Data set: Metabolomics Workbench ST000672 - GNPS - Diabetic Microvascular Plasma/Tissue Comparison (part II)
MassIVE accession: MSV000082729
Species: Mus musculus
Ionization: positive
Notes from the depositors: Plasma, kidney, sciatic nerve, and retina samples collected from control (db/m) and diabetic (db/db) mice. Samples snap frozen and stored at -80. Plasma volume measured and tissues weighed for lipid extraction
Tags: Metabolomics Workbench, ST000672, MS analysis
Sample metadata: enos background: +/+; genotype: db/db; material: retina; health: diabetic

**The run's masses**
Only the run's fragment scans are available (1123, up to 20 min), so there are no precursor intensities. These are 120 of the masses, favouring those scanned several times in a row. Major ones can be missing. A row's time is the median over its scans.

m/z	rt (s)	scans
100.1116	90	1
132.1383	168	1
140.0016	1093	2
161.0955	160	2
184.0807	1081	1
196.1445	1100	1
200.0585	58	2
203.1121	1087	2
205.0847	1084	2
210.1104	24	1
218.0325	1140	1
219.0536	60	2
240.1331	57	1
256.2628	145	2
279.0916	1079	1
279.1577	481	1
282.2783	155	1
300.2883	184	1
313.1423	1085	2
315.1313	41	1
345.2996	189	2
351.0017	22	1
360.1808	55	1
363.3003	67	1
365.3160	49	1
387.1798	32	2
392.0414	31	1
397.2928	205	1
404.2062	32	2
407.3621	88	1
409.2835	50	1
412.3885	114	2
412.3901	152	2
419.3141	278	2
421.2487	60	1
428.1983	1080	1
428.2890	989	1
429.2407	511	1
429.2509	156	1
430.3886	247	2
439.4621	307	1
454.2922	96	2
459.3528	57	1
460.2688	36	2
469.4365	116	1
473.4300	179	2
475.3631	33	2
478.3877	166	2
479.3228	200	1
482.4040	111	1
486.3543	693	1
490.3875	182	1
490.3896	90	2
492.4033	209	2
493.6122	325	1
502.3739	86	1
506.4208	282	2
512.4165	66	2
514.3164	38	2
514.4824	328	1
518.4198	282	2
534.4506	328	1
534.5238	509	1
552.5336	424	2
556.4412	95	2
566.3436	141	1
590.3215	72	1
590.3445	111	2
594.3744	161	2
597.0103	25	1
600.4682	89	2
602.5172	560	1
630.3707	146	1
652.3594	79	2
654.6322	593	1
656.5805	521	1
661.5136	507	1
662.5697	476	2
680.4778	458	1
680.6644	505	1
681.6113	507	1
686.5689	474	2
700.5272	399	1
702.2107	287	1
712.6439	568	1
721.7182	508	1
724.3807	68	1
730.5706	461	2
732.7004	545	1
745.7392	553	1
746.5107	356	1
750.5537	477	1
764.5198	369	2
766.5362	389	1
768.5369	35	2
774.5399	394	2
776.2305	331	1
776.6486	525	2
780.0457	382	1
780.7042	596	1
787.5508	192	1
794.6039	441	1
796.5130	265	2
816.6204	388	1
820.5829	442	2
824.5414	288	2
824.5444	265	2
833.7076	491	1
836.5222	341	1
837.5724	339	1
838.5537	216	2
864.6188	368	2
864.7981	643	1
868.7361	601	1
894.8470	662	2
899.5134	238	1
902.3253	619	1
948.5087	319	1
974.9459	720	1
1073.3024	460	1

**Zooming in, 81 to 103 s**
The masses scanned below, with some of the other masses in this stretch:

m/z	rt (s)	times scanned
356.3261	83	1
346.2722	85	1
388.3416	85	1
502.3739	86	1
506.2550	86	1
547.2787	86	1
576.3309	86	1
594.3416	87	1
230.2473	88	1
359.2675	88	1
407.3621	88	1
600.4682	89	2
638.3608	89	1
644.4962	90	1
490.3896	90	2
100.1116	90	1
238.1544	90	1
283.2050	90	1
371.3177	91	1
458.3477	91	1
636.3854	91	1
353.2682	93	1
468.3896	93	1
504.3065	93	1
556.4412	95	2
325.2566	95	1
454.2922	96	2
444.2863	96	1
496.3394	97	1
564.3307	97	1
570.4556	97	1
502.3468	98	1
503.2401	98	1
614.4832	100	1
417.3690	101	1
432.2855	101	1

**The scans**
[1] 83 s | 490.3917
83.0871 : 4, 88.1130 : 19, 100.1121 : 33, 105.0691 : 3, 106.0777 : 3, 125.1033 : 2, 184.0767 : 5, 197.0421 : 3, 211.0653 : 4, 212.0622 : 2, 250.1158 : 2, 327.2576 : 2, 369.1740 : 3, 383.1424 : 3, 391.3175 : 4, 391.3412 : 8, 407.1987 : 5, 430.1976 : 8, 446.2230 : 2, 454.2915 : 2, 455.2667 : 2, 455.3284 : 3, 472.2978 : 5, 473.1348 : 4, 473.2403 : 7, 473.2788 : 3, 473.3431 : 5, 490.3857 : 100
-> Tentative composition C30H52NO4+. A better scan would help confirm this. (p = 0.80).
Ranked candidates:
- Maslinic acid, CC1(C)CCC2(C(=O)O)CCC3(C)C(=CCC4C5(C)CC(O)C(O)C(C)(C)C5CCC43C)C2C1 as [M+NH4]+ 0.21
- CCOC(=O)C1CCC2C3CCC4CC(O)C(OCC)CC4(C)C3C(NC3CCCCC3)CC12C as [M+H]+ 0.03
- not listed 0.76
Peak formulas, by exact mass:
- 88.1130 = C5H14N+
- 100.1121 = C6H14N+
- 105.0691 = C8H9+
- 184.0767 = C12H10NO+
- 490.3857 = C30H52NO4+ precursor

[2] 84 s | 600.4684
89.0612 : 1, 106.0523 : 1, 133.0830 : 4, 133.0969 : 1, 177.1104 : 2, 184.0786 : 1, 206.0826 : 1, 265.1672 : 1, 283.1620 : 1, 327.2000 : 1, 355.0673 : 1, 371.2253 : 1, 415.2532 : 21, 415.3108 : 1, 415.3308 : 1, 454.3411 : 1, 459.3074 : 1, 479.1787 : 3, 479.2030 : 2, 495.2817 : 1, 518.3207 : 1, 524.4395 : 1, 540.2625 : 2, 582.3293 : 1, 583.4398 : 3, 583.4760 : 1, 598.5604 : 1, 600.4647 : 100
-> [M+NH4]+ of C30H62O10; a weak lead is Polidocanol, CCCCCCCCCCCCOCCOCCOCCOCCOCCOCCOCCOCCOCCO or something close to it. A better scan would help confirm this. (p = 0.54).
Peak formulas, by exact mass:
- 327.2000 = C14H31O8+
- 415.2532 = C18H39O10+
- 583.4398 = C30H63O10+ loss of NH3
- 600.4647 = C30H66NO10+ precursor

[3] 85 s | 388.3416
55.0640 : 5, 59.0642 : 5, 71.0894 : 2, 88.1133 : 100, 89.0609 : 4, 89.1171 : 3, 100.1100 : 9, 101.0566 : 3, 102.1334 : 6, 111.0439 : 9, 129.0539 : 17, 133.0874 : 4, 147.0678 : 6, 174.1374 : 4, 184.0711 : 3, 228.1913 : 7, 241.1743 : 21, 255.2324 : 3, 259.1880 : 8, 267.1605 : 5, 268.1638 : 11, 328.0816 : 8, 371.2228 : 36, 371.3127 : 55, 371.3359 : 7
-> Tentative composition C22H46NO4+. (p = 0.84).
Peak formulas, by exact mass:
- 111.0439 = C6H7O2+
- 129.0539 = C6H9O3+
- 371.3127 = C22H43O4+ loss of NH3

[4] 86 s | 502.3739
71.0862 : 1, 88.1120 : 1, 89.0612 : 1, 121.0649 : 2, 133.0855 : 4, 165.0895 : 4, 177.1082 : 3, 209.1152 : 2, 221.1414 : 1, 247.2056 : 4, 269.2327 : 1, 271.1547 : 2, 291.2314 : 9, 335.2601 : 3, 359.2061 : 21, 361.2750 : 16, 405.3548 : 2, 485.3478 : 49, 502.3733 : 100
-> C27H52NO7+; most likely C27H48O7 as [M+NH4]+. No structure assigned. (p = 0.89). Class: Benzene and substituted derivatives.
Ranked candidates for C27H48O7 [M+NH4]+:
- CCCCCCC(C)(C)c1ccc(OCCOCCOCCOCCOCCOCCO)cc1 0.13
- CCCCCCCCCc1ccc(OCCOCCOCCOCCOCCOCCO)cc1 0.12
- not listed 0.75
Peak formulas, by exact mass:
- 121.0649 = C8H9O+
- 247.2056 = C17H27O+
- 271.1547 = C14H23O5+
- 359.2061 = C18H31O7+
- 405.3548 = C23H49O5+ loss of C4H3NO2
- 485.3478 = C27H49O7+ loss of NH3
- 502.3733 = C27H52NO7+ precursor

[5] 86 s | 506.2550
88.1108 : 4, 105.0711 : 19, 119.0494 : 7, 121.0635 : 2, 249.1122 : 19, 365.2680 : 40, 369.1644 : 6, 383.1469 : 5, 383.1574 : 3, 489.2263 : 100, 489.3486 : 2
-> Tentative composition C30H36NO6+. (p = 0.57).
Peak formulas, by exact mass:
- 119.0494 = C8H7O+
- 249.1122 = C14H17O4+
- 383.1469 = C22H23O6+
- 489.2263 = C30H33O6+ loss of NH3

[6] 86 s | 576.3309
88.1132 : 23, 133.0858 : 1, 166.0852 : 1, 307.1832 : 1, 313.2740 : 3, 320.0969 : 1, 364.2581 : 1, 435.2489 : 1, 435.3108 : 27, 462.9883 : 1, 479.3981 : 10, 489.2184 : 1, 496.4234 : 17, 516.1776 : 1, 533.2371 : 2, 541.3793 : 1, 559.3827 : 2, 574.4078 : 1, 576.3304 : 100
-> Precursor loses C2H8NO4P to 435.3108. Fragments with one fitting formula: 88.1132 C5H14N+. Formula: undetermined. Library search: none.

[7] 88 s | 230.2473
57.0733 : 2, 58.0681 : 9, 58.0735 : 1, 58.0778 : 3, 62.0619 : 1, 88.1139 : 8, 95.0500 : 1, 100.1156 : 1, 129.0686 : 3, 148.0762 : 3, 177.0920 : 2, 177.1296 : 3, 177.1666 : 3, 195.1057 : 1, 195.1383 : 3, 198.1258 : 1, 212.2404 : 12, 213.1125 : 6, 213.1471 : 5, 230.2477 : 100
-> Tentative composition C14H32NO+.

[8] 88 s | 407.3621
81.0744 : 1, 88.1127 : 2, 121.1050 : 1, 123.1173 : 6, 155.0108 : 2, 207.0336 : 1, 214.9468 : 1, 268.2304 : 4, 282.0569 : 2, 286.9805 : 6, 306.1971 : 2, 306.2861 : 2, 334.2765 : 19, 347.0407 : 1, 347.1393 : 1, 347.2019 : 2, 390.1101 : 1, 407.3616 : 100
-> Tentative composition C25H47N2O2+. A better scan would help confirm this. (p = 0.74).
Ranked candidates for C25H46N2O2 [M+H]+:
- CCCCCCCCCCCCC1CC(=O)N(C2CC(C)(C)NC(C)(C)C2)C1=O 0.18
- CCCCCCCCCCCCn1c(O)cc(C2CC(C)(C)NC(C)(C)C2)c1O 0.09
- CCC(C)(C)C1C(=O)N(C2CC(C)(C)NC(C)(C)C2)C(=O)C1CC(C)C(C)(C)C 0.04
- CCC(CC1C(=O)N(C2CC(C)(C)NC(C)(C)C2)C(=O)C1C(C)(C)C)C(C)(C)C 0.03
- not listed 0.66
Peak formulas, by exact mass:
- 88.1127 = C5H14N+
- 123.1173 = C9H15+
- 334.2765 = C21H36NO2+ loss of C4H11N
- 407.3616 = C25H47N2O2+ precursor

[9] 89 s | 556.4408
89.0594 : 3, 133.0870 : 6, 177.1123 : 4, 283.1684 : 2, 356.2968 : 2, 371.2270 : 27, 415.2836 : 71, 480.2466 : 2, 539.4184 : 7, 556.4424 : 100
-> Tentative composition C28H62NO9+. A better scan would help confirm this.

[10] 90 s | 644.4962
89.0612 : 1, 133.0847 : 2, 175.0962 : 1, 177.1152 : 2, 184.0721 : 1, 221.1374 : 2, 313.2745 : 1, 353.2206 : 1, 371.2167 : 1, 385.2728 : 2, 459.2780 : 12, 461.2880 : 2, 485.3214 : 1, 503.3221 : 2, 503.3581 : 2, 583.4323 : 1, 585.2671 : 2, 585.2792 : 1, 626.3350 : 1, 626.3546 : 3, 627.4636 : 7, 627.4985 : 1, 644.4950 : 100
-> C32H70NO11+; most likely C32H66O11 as [M+NH4]+. No structure assigned. A better scan would help confirm this. (p = 0.76).
Ranked candidates for C32H66O11 [M+NH4]+:
- CCCCCCCCCCCCOCCOCCOCCOCCOCCOCCOCCOCCOCCOCCO 0.25
- not listed 0.75
Peak formulas, by exact mass:
- 133.0847 = C6H13O3+
- 175.0962 = C8H15O4+
- 177.1152 = C11H15NO+•
- 221.1374 = C10H21O5+
- 313.2745 = C19H37O3+
- 459.2780 = C20H43O11+
- 627.4636 = C32H67O11+ loss of NH3
- 644.4950 = C32H70NO11+ precursor

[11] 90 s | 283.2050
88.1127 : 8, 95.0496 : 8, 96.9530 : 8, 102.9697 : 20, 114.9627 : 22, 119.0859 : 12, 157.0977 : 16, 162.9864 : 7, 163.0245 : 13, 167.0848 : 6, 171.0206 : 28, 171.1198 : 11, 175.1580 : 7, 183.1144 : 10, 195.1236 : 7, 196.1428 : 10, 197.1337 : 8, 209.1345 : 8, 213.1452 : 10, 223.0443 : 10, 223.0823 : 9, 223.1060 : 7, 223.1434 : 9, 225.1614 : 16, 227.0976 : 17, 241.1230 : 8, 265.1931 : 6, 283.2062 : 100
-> Tentative composition C20H27O+.

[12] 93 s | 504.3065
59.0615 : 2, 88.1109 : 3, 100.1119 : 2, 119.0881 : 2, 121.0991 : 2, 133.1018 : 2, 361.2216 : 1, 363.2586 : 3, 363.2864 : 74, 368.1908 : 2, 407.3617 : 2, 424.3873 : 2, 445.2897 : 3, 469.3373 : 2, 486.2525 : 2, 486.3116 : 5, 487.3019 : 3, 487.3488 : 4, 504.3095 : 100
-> LPE 20:3, C25H46NO7P, [M+H]+; lysophosphatidylethanolamine by its class-specific fragments. The chain is known only by its carbons and double bonds.
Peak formulas, by exact mass:
- 88.1109 = C5H14N+
- 504.3095 = C25H47NO7P+ precursor

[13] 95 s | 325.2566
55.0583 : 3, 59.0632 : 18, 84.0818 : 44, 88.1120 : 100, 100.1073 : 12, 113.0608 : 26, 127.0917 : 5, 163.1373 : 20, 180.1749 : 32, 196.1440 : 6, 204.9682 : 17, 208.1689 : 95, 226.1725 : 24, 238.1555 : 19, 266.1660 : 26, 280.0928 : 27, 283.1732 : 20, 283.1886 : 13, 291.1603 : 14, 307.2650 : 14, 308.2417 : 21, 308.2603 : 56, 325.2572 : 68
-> Fragments with one fitting formula: 113.0608 C6H9O2+, 88.1120 C5H14N+, 84.0818 C5H10N+. Commonly read as 84.0818 (lysine or pipecolate immonium), though other structures fit. Formula: undetermined. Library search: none.

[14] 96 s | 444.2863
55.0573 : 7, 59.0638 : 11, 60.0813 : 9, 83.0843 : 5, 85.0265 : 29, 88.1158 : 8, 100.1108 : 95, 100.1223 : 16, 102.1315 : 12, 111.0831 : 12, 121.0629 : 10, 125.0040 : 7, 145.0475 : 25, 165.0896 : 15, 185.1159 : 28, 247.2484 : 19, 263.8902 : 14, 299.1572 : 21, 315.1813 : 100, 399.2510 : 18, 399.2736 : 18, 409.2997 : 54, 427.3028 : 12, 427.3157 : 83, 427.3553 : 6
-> Fragments with one fitting formula: 100.1108 C6H14N+, 83.0843 C6H11+, 60.0813 C3H10N+. Formula: undetermined. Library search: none.

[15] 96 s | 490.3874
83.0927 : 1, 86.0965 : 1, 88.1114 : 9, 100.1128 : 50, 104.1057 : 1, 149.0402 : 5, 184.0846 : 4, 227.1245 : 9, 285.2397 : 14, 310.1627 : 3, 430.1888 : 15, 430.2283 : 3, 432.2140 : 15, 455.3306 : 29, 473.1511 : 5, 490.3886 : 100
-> Tentative composition C30H52NO4+. A better scan would help confirm this.

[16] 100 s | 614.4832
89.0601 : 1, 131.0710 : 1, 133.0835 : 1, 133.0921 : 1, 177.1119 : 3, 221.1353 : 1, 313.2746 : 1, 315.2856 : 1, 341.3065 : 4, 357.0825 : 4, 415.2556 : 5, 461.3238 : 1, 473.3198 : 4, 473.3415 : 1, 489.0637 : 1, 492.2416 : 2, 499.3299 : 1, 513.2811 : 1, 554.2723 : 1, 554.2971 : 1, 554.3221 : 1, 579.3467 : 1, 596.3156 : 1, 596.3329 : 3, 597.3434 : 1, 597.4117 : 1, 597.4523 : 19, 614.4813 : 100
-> Tentative composition C31H68NO10+.

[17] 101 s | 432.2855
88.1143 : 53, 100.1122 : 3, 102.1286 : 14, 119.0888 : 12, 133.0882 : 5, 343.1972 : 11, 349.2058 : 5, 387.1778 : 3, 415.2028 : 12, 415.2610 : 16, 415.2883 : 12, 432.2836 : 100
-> Precursor loses NH3 to 415.2610. Fragments with one fitting formula: 102.1286 C6H16N+, 100.1122 C6H14N+. Formula: undetermined. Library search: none.

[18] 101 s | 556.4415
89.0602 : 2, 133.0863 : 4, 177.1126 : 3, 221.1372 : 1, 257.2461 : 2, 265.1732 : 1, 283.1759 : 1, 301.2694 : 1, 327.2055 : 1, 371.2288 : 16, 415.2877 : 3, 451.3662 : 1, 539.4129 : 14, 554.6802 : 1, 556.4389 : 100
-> [M+NH4]+ of C28H58O9; a weak lead is Octaethylene glycol monododecyl ether, CCCCCCCCCCCCOCCOCCOCCOCCOCCOCCOCCOCCO or something close to it. (p = 0.51). Class: Organooxygen compounds.
Ranked candidates for C28H58O9 [M+NH4]+:
- Octaethylene glycol monododecyl ether, CCCCCCCCCCCCOCCOCCOCCOCCOCCOCCOCCOCCO 0.41
- not listed 0.59
Peak formulas, by exact mass:
- 89.0602 = C4H9O2+
- 133.0863 = C6H13O3+
- 177.1126 = C8H17O4+
- 221.1372 = C10H21O5+
- 257.2461 = C16H33O2+
- 283.1759 = C12H27O7+
- 371.2288 = C16H35O9+
- 539.4129 = C28H59O9+ loss of NH3
- 556.4389 = C28H62NO9+ precursor

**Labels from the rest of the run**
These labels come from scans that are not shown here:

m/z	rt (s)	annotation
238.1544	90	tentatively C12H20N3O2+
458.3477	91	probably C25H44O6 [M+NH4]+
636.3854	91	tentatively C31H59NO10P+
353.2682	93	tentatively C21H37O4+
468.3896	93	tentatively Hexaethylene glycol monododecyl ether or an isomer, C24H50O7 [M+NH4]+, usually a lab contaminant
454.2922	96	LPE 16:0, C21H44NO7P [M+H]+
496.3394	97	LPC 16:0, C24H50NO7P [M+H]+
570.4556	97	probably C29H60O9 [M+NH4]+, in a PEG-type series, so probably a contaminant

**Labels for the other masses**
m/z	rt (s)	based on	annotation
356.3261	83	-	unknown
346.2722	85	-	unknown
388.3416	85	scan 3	tentatively C22H46NO4+
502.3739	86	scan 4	probably C27H48O7 [M+NH4]+
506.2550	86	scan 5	tentatively C30H36NO6+
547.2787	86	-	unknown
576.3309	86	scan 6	unknown
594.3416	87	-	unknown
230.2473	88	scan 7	tentatively C14H32NO+
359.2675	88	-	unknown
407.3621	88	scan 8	tentatively C25H47N2O2+
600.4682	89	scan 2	tentatively Polidocanol or an isomer, C30H62O10 [M+NH4]+, usually a lab contaminant
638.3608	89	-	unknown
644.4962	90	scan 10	probably C32H66O11 [M+NH4]+, in a PEG-type series, so probably a contaminant
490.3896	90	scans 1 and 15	tentatively C30H52NO4+
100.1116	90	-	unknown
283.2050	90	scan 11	tentatively C20H27O+
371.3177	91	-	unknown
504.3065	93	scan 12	LPE 20:3, C25H46NO7P [M+H]+
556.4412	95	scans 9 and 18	tentatively Octaethylene glycol monododecyl ether or an isomer, C28H58O9 [M+NH4]+, usually a lab contaminant
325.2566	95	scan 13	unknown
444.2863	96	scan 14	unknown
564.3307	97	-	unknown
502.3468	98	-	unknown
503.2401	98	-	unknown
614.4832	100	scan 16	tentatively C31H68NO10+, in a PEG-type series, so probably a contaminant
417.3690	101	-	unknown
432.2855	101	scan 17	unknown